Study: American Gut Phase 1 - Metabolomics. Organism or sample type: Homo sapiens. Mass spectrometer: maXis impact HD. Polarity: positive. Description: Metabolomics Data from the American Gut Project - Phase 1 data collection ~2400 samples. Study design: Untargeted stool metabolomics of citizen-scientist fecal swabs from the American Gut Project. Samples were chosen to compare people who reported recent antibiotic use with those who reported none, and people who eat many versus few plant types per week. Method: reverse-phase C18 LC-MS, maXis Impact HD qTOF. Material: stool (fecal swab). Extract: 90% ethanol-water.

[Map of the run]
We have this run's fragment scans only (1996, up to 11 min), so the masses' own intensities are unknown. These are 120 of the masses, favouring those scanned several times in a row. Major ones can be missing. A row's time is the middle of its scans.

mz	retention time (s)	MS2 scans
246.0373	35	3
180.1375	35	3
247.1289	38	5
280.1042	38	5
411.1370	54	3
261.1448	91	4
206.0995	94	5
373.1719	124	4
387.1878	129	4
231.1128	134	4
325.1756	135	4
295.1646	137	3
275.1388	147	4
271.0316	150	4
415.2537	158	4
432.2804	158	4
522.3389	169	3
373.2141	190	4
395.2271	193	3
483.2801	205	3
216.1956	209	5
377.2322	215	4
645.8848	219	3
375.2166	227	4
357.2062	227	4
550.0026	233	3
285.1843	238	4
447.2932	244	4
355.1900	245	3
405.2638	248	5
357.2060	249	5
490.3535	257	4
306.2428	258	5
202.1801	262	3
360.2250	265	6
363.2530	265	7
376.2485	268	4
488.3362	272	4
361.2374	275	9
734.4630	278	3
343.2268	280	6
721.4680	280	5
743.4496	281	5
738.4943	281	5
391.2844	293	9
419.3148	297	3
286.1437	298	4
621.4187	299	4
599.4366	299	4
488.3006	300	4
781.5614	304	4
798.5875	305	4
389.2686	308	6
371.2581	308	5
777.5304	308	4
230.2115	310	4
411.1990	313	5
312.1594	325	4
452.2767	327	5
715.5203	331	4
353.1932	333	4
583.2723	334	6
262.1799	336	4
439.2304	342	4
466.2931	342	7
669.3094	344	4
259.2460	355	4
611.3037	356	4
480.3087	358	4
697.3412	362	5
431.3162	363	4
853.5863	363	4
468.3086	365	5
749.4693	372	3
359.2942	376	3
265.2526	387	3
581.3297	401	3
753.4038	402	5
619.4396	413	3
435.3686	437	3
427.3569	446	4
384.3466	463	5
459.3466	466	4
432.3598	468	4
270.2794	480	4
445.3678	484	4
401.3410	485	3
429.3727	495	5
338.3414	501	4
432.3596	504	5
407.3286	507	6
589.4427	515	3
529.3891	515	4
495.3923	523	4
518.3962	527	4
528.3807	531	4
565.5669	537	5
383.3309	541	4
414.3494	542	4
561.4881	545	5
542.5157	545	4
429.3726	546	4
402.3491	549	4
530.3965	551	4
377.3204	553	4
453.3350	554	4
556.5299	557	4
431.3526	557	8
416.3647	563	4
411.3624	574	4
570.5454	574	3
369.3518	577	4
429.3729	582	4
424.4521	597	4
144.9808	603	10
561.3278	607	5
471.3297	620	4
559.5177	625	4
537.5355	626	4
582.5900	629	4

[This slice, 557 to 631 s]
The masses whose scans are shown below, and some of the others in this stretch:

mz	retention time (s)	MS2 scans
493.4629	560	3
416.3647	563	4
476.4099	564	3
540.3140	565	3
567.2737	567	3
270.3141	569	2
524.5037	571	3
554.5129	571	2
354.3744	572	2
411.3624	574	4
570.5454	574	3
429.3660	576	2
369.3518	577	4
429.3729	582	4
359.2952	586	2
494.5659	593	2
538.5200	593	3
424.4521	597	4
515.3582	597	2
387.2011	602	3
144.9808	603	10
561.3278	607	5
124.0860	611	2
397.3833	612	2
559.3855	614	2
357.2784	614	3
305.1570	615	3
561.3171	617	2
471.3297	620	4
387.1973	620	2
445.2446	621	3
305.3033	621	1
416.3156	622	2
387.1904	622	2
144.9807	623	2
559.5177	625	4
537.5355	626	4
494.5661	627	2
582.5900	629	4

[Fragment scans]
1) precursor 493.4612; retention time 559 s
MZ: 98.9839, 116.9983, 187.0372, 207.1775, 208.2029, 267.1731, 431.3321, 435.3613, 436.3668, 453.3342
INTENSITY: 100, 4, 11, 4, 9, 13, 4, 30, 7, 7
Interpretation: Ion formula probably C32H61O3+. This ion alone may not settle the call. Some main peaks are unassigned, so the spectrum may be mixed.

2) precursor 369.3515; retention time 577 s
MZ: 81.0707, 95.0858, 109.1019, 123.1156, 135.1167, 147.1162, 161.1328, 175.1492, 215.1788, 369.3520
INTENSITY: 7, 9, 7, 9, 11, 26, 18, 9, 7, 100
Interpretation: The ion is C27H45+.
Fragment ions:
- 81.0707 C6H9+
- 95.0858 C7H11+
- 109.1019 C8H13+
- 135.1167 C10H15+
- 147.1162 C11H15+
- 161.1328 C12H17+
- 215.1788 C16H23+
- 369.3520 C27H45+ precursor

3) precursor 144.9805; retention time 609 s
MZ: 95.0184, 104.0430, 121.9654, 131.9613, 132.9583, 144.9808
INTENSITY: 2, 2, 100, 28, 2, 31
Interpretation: Reads as inorganic or metal-containing ion.

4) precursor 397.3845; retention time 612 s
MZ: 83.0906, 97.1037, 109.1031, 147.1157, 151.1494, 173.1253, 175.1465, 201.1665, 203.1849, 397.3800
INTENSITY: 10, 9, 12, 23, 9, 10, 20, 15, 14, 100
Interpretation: No confident formula. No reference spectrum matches.

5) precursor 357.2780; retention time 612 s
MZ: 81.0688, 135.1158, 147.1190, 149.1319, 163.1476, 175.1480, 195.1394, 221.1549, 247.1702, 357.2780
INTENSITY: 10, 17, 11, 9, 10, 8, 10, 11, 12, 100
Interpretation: Ion formula probably C24H37O2+.

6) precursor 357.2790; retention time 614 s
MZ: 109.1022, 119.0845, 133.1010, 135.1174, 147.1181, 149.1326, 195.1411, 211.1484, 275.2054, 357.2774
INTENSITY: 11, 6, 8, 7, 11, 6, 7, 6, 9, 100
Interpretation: Ion formula probably C24H37O2+.

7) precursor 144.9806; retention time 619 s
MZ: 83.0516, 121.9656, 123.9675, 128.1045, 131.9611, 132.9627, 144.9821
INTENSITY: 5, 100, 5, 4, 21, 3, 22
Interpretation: Reads as inorganic or metal-containing ion.

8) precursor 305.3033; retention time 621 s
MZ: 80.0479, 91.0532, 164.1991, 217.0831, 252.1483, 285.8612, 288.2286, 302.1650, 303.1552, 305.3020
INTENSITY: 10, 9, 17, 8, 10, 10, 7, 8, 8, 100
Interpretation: Ion formula probably C21H38N+. The selected precursor is its M+1 isotope peak.

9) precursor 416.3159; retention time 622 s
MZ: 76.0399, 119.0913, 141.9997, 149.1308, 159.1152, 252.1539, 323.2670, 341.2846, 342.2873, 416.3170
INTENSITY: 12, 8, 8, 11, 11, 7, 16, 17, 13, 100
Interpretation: The ion is C26H42NO3+.

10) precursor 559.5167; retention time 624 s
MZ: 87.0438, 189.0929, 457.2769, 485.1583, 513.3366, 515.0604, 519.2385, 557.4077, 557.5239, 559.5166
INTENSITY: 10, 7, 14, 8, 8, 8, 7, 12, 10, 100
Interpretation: Ion formula probably C34H68N2NaO2+. This ion alone may not settle the call.

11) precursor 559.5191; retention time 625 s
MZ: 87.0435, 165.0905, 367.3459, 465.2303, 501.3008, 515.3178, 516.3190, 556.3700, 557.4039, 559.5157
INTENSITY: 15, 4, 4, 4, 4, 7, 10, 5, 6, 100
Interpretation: Ion formula probably C34H68N2NaO2+. This ion alone may not settle the call.

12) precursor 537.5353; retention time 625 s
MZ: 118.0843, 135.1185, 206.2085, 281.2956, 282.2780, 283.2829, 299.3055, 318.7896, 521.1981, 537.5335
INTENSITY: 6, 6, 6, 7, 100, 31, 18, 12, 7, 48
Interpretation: Tentatively N-[2-(hexadecanoylamino)ethyl]hexadecanamide, CCCCCCCCCCCCCCCC(=O)NCCNC(=O)CCCCCCCCCCCCCCC or a related isomer (C34H68N2O2, [M+H]+). Class: Fatty Acyls. A better scan would help confirm this.
Fragment ions:
- 281.2956 C18H37N2+
- 282.2780 C18H36NO+
- 299.3055 C18H39N2O+
- 537.5335 C34H69N2O2+ precursor

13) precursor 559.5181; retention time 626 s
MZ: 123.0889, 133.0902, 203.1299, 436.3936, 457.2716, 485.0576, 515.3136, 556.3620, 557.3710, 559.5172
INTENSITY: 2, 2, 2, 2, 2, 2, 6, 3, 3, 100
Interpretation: Appears at about the same time as scan 12, and the two masses fit one molecule, C34H68N2O2, as [M+H]+ there and [M+Na]+ here. That would make the ion C34H68N2NaO2+.

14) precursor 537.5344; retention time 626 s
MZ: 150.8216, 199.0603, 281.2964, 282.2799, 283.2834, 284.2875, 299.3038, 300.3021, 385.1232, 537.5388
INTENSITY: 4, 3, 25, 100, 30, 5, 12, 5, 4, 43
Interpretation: Tentatively N-[2-(hexadecanoylamino)ethyl]hexadecanamide, CCCCCCCCCCCCCCCC(=O)NCCNC(=O)CCCCCCCCCCCCCCC or a related isomer (C34H68N2O2, [M+H]+). Class: Fatty Acyls. A better scan would help confirm this.
Fragment ions:
- 282.2799 C18H36NO+
- 537.5388 C34H69N2O2+ precursor

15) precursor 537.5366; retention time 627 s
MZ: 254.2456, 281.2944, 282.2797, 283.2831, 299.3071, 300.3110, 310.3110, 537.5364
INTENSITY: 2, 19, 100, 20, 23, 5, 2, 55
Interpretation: Tentatively N-[2-(hexadecanoylamino)ethyl]hexadecanamide, CCCCCCCCCCCCCCCC(=O)NCCNC(=O)CCCCCCCCCCCCCCC or a related isomer (C34H68N2O2, [M+H]+). Class: Fatty Acyls.
Fragment ions:
- 281.2944 C18H37N2+
- 282.2797 C18H36NO+
- 537.5364 C34H69N2O2+ precursor

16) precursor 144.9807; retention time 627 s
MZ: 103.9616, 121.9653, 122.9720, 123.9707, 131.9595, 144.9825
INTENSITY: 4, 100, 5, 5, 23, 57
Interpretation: Reads as inorganic or metal-containing ion.

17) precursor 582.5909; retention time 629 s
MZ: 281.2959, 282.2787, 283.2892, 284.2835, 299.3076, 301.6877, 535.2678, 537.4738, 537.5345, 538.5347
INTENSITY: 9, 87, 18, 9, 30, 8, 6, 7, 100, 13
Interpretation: Tentatively N-[2-(hexadecanoylamino)ethyl]octadecanamide, CCCCCCCCCCCCCCCCCC(=O)NCCNC(=O)CCCCCCCCCCCCCCC or a related isomer (C36H72N2O2, [M+NH4]+). A better scan would help confirm this.
Fragment ions:
- 281.2959 C18H37N2+
- 282.2787 C18H36NO+
- 537.5345 C34H69N2O2+ (loss of C2H7N)

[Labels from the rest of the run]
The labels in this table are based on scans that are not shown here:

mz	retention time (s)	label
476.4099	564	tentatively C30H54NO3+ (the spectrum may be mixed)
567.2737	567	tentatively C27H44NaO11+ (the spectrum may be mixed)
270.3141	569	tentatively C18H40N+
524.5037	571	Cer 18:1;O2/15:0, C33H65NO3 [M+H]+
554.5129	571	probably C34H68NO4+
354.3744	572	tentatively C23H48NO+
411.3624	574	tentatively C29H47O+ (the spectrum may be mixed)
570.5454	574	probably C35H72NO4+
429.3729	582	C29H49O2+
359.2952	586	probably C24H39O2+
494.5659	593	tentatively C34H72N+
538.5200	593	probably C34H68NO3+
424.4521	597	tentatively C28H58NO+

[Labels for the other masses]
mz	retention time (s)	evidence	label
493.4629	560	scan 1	tentatively C32H61O3+ (the spectrum may be mixed)
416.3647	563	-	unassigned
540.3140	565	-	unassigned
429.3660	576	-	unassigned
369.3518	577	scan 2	C27H45+
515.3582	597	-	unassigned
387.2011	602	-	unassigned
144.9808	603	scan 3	probably an inorganic or metal-containing ion
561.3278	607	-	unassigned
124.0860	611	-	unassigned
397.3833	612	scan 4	unassigned
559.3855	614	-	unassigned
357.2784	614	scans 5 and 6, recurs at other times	tentatively C24H37O2+ (perhaps background, or a peak's tail)
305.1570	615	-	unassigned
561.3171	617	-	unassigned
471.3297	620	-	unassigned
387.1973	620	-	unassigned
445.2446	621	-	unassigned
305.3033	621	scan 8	perhaps an isotope peak of C21H38N+
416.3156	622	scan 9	probably C26H42NO3+
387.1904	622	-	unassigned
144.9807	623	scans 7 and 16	probably an inorganic or metal-containing ion
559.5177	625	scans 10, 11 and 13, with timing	probably [M+Na]+ of the molecule that gives 537.5355 (tentatively N-[2-(hexadecanoylamino)ethyl]hexadecanamide or an isomer), usually a lab contaminant
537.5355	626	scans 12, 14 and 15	tentatively N-[2-(hexadecanoylamino)ethyl]hexadecanamide or an isomer, C34H68N2O2 [M+H]+, usually a lab contaminant
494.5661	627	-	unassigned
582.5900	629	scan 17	tentatively N-[2-(hexadecanoylamino)ethyl]octadecanamide or an isomer, C36H72N2O2 [M+NH4]+, usually a lab contaminant

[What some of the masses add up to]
- At 626 s, 2 masses probably come from one molecule, tentatively N-[2-(hexadecanoylamino)ethyl]hexadecanamide or an isomer (C34H68N2O2), usually a lab contaminant: 537.5355 [M+H]+ and 559.5177 [M+Na]+.